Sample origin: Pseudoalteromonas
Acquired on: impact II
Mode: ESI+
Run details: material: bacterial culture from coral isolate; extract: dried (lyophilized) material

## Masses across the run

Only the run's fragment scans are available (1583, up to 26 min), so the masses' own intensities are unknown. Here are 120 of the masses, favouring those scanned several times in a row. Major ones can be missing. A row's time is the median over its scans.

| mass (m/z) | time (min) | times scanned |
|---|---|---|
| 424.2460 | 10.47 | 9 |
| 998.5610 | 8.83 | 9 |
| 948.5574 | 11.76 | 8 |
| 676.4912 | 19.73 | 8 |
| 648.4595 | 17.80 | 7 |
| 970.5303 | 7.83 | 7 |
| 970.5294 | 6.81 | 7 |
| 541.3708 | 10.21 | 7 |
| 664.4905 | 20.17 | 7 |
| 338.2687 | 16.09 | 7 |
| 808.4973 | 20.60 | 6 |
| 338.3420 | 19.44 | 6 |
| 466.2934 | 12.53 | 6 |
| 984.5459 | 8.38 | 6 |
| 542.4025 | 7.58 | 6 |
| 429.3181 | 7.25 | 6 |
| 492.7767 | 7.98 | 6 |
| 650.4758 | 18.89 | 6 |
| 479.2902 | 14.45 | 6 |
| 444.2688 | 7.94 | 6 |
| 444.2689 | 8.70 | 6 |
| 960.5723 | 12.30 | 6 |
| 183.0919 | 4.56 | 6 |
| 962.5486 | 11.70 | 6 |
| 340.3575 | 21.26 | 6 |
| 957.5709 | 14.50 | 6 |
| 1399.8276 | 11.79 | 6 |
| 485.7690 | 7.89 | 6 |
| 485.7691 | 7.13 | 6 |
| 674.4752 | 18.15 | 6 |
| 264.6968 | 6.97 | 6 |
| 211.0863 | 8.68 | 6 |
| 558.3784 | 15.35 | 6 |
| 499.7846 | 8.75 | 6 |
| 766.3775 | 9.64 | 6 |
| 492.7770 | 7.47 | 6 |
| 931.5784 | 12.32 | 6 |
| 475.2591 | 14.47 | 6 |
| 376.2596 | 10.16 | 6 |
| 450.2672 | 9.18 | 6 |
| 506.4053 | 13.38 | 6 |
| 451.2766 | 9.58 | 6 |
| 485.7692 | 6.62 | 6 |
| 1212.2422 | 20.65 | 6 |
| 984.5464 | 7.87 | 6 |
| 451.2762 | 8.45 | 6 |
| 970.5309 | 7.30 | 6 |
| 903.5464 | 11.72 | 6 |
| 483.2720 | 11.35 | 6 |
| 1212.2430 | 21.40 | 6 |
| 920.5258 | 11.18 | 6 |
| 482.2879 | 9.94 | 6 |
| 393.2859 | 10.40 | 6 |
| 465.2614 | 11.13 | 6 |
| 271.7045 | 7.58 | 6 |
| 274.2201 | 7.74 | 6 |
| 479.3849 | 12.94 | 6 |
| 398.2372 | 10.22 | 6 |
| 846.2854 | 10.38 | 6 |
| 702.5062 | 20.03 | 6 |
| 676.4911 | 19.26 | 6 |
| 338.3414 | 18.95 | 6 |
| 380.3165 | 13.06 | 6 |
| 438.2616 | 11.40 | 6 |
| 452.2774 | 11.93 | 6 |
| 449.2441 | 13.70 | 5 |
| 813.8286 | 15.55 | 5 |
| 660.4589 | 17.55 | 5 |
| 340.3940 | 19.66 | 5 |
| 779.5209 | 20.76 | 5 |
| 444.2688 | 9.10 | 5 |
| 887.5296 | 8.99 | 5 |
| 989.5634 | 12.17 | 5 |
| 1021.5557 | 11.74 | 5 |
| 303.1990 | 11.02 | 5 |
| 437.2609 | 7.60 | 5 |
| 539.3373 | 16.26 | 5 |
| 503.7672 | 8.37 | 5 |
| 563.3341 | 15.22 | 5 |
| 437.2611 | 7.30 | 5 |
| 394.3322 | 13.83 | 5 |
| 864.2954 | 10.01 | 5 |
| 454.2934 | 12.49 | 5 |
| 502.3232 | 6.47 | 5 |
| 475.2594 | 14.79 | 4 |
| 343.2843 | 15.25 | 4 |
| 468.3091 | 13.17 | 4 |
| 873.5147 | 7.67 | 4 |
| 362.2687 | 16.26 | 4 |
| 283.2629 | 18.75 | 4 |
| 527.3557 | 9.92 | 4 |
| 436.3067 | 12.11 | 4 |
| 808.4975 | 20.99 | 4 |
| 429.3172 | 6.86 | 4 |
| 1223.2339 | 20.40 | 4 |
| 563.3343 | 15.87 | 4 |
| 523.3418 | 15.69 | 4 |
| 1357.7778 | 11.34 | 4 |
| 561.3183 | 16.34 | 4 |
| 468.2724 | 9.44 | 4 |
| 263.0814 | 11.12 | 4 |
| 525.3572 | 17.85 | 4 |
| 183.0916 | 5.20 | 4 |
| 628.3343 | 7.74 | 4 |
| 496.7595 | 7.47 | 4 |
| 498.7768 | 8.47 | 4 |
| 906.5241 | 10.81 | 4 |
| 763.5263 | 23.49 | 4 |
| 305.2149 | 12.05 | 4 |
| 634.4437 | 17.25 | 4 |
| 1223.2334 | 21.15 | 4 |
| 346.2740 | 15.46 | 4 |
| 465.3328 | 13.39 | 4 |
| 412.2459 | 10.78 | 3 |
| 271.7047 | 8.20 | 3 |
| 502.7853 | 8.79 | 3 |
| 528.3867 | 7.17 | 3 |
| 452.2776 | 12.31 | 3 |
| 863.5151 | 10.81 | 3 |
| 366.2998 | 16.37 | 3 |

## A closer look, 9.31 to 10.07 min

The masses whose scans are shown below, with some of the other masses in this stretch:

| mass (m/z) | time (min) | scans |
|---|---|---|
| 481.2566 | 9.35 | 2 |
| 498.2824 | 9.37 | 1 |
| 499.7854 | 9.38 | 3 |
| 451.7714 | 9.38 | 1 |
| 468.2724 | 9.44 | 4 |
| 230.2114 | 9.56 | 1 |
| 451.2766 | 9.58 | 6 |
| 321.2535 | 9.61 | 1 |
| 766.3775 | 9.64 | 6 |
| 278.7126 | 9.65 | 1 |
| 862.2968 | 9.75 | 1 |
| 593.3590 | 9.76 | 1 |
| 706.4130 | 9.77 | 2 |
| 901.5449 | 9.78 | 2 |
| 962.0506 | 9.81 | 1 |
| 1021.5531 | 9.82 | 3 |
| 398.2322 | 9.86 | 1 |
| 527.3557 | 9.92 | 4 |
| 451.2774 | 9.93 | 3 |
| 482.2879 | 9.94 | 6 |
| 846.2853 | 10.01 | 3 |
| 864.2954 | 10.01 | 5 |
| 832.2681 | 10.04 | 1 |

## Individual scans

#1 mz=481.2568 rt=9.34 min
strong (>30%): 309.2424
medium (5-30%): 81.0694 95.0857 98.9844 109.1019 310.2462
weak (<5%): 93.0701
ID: Likely the lipid LPG 16:2 (C22H41O9P, [M+H]+).
Fragment ions:
- 81.0694: C6H9+
- 93.0701: C7H9+
- 95.0857: C7H11+
- 98.9844: H4O4P+
- 109.1019: C8H13+
- 309.2424: C19H33O3+

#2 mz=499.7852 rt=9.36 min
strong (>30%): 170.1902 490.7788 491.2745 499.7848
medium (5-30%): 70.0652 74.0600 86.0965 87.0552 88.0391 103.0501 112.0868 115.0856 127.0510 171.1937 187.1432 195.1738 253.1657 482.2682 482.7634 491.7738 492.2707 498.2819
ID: Fragments with one fitting formula: 170.1902 C11H24N+, 112.0868 C5H10N3+, 103.0501 C3H7N2O2+, 88.0391 C3H6NO2+, 87.0552 C3H7N2O+, 86.0965 C5H12N+, 74.0600 C3H8NO+, 70.0652 C4H8N+. Possible markers: 86.0965 (leucine or isoleucine immonium), 70.0652 (proline immonium).

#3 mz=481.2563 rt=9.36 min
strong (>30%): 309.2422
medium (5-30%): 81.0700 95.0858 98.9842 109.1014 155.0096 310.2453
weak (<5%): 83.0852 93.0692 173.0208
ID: Likely the lipid LPG 16:2 (C22H41O9P, [M+H]+).
Fragment ions:
- 81.0700: C6H9+
- 83.0852: C6H11+
- 93.0692: C7H9+
- 95.0858: C7H11+
- 98.9842: H4O4P+
- 109.1014: C8H13+
- 155.0096: C3H8O5P+
- 173.0208: C3H10O6P+
- 309.2422: C19H33O3+

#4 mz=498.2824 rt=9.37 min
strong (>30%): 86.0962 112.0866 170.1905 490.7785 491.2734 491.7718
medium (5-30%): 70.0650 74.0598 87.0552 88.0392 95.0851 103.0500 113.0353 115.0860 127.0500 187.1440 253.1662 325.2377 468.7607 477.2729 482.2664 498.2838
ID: Composition C22H45NO9P+; not identified further. This ion alone may not settle the call. Some main peaks are unassigned, so the spectrum may be mixed.

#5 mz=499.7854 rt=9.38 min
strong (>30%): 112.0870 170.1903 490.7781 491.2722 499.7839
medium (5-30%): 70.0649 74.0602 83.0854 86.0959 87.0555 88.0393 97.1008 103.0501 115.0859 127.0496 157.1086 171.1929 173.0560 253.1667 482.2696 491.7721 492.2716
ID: Fragments with one fitting formula: 173.0560 C6H9N2O4+, 170.1903 C11H24N+, 157.1086 C6H13N4O+, 127.0496 C5H7N2O2+, 112.0870 C5H10N3+, 103.0501 C3H7N2O2+, 97.1008 C7H13+, 88.0393 C3H6NO2+, 87.0555 C3H7N2O+, 86.0959 C5H12N+, 83.0854 C6H11+, 74.0602 C3H8NO+, 70.0649 C4H8N+. Possible markers: 86.0959 (leucine or isoleucine immonium), 70.0649 (proline immonium).

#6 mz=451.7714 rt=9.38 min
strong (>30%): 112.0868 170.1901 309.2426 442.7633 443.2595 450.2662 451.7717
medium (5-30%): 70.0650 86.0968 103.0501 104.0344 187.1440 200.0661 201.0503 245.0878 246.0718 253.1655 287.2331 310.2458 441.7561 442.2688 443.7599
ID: Fragments with one fitting formula: 170.1901 C11H24N+, 112.0868 C5H10N3+, 104.0344 C3H6NO3+, 103.0501 C3H7N2O2+, 86.0968 C5H12N+, 70.0650 C4H8N+. Possible markers: 86.0968 (leucine or isoleucine immonium), 70.0650 (proline immonium).

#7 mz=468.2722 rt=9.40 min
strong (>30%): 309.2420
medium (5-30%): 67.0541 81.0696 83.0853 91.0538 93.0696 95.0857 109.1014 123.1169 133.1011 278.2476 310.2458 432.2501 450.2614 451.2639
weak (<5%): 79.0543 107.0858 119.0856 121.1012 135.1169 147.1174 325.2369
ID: Tentatively the lipid LPE 16:1;O (C21H42NO8P, [M+H]+).
Fragment ions:
- 67.0541: C5H7+
- 79.0543: C6H7+
- 81.0696: C6H9+
- 83.0853: C6H11+
- 91.0538: C7H7+
- 93.0696: C7H9+
- 95.0857: C7H11+
- 107.0858: C8H11+
- 109.1014: C8H13+
- 119.0856: C9H11+
- 123.1169: C9H15+
- 133.1011: C10H13+
- 147.1174: C11H15+
- 278.2476: C18H32NO+
- 309.2420: C19H33O3+
- 432.2501: C21H39NO6P+ (loss of 2 H2O)
- 450.2614: C21H41NO7P+ (loss of H2O)

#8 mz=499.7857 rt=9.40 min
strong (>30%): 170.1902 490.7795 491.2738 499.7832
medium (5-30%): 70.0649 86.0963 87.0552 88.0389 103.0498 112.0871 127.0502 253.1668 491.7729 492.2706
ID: Fragments with one fitting formula: 170.1902 C11H24N+, 127.0502 C5H7N2O2+, 112.0871 C5H10N3+, 103.0498 C3H7N2O2+, 88.0389 C3H6NO2+, 87.0552 C3H7N2O+, 86.0963 C5H12N+, 70.0649 C4H8N+. Possible markers: 86.0963 (leucine or isoleucine immonium), 70.0649 (proline immonium).

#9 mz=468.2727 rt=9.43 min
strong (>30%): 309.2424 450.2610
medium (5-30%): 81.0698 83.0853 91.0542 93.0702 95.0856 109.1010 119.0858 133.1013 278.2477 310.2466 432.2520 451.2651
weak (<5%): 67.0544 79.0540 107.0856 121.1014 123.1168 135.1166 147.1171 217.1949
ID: Tentatively the lipid LPE 16:1;O (C21H42NO8P, [M+H]+).
Fragment ions:
- 67.0544: C5H7+
- 79.0540: C6H7+
- 81.0698: C6H9+
- 83.0853: C6H11+
- 91.0542: C7H7+
- 93.0702: C7H9+
- 95.0856: C7H11+
- 109.1010: C8H13+
- 119.0858: C9H11+
- 123.1168: C9H15+
- 133.1013: C10H13+
- 147.1171: C11H15+
- 278.2477: C18H32NO+
- 309.2424: C19H33O3+
- 432.2520: C21H39NO6P+ (loss of 2 H2O)
- 450.2610: C21H41NO7P+ (loss of H2O)

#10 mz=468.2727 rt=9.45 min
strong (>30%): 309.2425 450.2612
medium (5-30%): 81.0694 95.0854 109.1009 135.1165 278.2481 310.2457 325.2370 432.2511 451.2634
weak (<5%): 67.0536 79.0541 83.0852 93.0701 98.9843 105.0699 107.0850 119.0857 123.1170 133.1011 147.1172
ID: Tentatively the lipid LPE 16:1;O (C21H42NO8P, [M+H]+).
Fragment ions:
- 81.0694: C6H9+
- 95.0854: C7H11+
- 109.1009: C8H13+
- 123.1170: C9H15+
- 133.1011: C10H13+
- 135.1165: C10H15+
- 278.2481: C18H32NO+
- 309.2425: C19H33O3+
- 325.2370: C19H33O4+
- 432.2511: C21H39NO6P+ (loss of 2 H2O)
- 450.2612: C21H41NO7P+ (loss of H2O)

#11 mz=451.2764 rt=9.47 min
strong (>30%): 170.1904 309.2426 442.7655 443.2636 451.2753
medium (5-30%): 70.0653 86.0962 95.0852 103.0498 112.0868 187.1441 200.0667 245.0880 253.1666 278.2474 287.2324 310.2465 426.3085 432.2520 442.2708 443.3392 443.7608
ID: Fragments with one fitting formula: 170.1904 C11H24N+, 112.0868 C5H10N3+, 103.0498 C3H7N2O2+, 95.0852 C7H11+, 86.0962 C5H12N+, 70.0653 C4H8N+. Possible markers: 86.0962 (leucine or isoleucine immonium), 70.0653 (proline immonium).

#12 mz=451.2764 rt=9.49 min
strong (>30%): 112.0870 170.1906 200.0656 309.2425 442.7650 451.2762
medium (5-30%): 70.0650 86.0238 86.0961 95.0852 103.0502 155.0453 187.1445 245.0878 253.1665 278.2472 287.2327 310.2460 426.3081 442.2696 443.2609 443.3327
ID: Fragments with one fitting formula: 170.1906 C11H24N+, 155.0453 C6H7N2O3+, 112.0870 C5H10N3+, 103.0502 C3H7N2O2+, 95.0852 C7H11+, 86.0961 C5H12N+, 86.0238 C3H4NO2+, 70.0650 C4H8N+. Possible markers: 86.0961 (leucine or isoleucine immonium), 70.0650 (proline immonium).

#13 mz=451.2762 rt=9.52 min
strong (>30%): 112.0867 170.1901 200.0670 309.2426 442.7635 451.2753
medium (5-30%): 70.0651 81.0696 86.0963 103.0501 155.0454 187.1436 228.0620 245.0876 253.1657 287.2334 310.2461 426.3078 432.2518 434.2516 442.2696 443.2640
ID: Fragments with one fitting formula: 170.1901 C11H24N+, 155.0454 C6H7N2O3+, 112.0867 C5H10N3+, 103.0501 C3H7N2O2+, 86.0963 C5H12N+, 81.0696 C6H9+, 70.0651 C4H8N+. Possible markers: 86.0963 (leucine or isoleucine immonium), 70.0651 (proline immonium).

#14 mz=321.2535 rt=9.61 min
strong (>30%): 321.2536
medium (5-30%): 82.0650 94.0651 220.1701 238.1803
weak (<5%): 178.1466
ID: Best ion formula, uncertain: C19H33N2O2+.
Fragment ions:
- 82.0650: C5H8N+
- 94.0651: C6H8N+
- 178.1466: C11H18N2+•
- 220.1701: C14H22NO+
- 238.1803: C14H24NO2+ (loss of C5H9N)
- 321.2536: C19H33N2O2+ (precursor)

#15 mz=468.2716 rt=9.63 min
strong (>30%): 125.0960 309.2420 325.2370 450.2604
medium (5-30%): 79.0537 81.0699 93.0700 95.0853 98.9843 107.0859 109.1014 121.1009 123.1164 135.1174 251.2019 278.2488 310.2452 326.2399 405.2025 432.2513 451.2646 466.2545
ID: Tentatively the lipid LPE 16:1;O (C21H42NO8P, [M+H]+).
Fragment ions:
- 79.0537: C6H7+
- 81.0699: C6H9+
- 93.0700: C7H9+
- 95.0853: C7H11+
- 98.9843: H4O4P+
- 107.0859: C8H11+
- 109.1014: C8H13+
- 121.1009: C9H13+
- 123.1164: C9H15+
- 125.0960: C8H13O+
- 135.1174: C10H15+
- 278.2488: C18H32NO+
- 309.2420: C19H33O3+
- 325.2370: C19H33O4+
- 405.2025: C19H34O7P+
- 432.2513: C21H39NO6P+ (loss of 2 H2O)
- 450.2604: C21H41NO7P+ (loss of H2O)

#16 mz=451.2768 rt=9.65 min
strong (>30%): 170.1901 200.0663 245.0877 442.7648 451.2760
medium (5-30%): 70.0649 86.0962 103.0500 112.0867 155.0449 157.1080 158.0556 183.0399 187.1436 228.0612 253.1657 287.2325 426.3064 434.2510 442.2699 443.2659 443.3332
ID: Mass differences fit NH3 to 434.2510. Fragments with one fitting formula: 170.1901 C11H24N+, 157.1080 C6H13N4O+, 155.0449 C6H7N2O3+, 112.0867 C5H10N3+, 103.0500 C3H7N2O2+, 86.0962 C5H12N+, 70.0649 C4H8N+. Possible markers: 86.0962 (leucine or isoleucine immonium), 70.0649 (proline immonium).

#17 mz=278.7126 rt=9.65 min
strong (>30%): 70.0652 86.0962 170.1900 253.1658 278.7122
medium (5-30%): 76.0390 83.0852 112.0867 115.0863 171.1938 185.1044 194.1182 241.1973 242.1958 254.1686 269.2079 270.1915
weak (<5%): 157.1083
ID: Fragments with one fitting formula: 76.0390 C2H6NO2+, 70.0652 C4H8N+. Possible markers: 70.0652 (proline immonium).

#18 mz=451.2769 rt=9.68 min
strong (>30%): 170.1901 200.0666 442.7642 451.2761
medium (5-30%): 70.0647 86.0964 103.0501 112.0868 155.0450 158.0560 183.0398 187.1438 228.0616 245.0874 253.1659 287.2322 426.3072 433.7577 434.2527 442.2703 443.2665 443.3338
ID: Fragments with one fitting formula: 170.1901 C11H24N+, 155.0450 C6H7N2O3+, 112.0868 C5H10N3+, 103.0501 C3H7N2O2+, 86.0964 C5H12N+, 70.0647 C4H8N+. Possible markers: 86.0964 (leucine or isoleucine immonium), 70.0647 (proline immonium).

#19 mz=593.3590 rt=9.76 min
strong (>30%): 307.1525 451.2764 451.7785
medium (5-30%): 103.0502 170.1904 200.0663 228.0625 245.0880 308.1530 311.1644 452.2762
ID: Fragments with one fitting formula: 170.1904 C11H24N+, 103.0502 C3H7N2O2+.

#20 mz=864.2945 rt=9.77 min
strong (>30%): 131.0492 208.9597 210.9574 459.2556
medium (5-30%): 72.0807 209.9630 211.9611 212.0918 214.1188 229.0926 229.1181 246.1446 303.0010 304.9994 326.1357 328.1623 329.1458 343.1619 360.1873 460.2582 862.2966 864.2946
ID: Best ion formula, uncertain: C38H53BrN7O11+. The selected precursor is its M+2 isotope peak.

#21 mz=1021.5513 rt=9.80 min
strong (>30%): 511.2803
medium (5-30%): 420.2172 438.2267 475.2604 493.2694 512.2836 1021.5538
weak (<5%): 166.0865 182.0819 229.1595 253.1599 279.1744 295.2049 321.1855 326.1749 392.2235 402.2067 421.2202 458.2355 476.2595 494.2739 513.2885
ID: Composition C58H77N4O12+; not identified further.
Fragment ions:
- 392.2235: C25H30NO3+
- 438.2267: C26H32NO5+
- 493.2694: C29H37N2O5+
- 511.2803: C29H39N2O6+
- 1021.5538: C58H77N4O12+ (precursor)

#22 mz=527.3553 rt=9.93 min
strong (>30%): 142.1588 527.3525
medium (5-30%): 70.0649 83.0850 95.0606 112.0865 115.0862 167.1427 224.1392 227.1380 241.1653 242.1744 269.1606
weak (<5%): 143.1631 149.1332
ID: Best ion formula, uncertain: C25H47N6O6+.
Fragment ions:
- 70.0649: C4H8N+
- 83.0850: C6H11+
- 95.0606: C5H7N2+
- 112.0865: C5H10N3+
- 115.0862: C5H11N2O+
- 142.1588: C9H20N+
- 149.1332: C11H17+
- 167.1427: C11H19O+
- 224.1392: C11H18N3O2+
- 227.1380: C9H17N5O2+•
- 241.1653: C11H21N4O2+
- 242.1744: C13H24NO3+
- 269.1606: C12H21N4O3+
- 527.3525: C25H47N6O6+ (precursor)

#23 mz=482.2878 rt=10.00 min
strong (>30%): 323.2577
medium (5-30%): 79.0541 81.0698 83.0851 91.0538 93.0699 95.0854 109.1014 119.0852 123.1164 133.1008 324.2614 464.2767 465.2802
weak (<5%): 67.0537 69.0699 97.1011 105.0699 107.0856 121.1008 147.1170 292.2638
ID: Tentatively the lipid LPE 17:1;O (C22H44NO8P, [M+H]+).
Fragment ions:
- 79.0541: C6H7+
- 81.0698: C6H9+
- 83.0851: C6H11+
- 91.0538: C7H7+
- 93.0699: C7H9+
- 95.0854: C7H11+
- 105.0699: C8H9+
- 109.1014: C8H13+
- 119.0852: C9H11+
- 121.1008: C9H13+
- 123.1164: C9H15+
- 133.1008: C10H13+
- 147.1170: C11H15+
- 292.2638: C19H34NO+
- 323.2577: C20H35O3+
- 464.2767: C22H43NO7P+ (loss of H2O)

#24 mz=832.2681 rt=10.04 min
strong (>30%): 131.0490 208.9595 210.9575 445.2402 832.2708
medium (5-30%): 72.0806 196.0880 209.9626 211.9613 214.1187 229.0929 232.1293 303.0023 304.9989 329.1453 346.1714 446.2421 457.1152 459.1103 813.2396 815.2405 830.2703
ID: Mass differences fit NH3 to 815.2405. Fragments with one fitting formula: 72.0806 C4H10N+.

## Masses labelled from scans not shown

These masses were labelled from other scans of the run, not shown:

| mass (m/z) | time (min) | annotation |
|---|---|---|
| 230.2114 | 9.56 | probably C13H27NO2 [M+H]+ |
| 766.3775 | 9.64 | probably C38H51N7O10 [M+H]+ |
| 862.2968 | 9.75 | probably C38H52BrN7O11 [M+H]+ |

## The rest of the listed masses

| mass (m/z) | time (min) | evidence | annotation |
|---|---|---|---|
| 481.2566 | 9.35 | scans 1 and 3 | likely LPG 16:2, C22H41O9P [M+H]+ |
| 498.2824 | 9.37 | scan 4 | probably C22H45NO9P+ (the spectrum may be mixed) |
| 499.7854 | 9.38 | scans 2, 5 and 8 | no label |
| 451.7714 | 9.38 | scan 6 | no label |
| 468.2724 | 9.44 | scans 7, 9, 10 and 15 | tentatively LPE 16:1;O, C21H42NO8P [M+H]+ |
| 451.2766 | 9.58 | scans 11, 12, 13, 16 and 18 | no label |
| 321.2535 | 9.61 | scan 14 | tentatively C19H33N2O2+ |
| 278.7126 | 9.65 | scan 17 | no label |
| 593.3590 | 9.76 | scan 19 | no label |
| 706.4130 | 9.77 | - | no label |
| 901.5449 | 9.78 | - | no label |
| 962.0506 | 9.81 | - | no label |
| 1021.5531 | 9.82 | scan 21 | C58H77N4O12+ |
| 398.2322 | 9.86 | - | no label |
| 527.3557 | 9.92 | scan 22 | tentatively C25H47N6O6+ |
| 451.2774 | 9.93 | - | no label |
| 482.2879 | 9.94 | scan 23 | tentatively LPE 17:1;O, C22H44NO8P [M+H]+ |
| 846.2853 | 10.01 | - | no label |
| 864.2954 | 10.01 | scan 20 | perhaps an isotope peak of C38H53BrN7O11+ |
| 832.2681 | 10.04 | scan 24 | no label |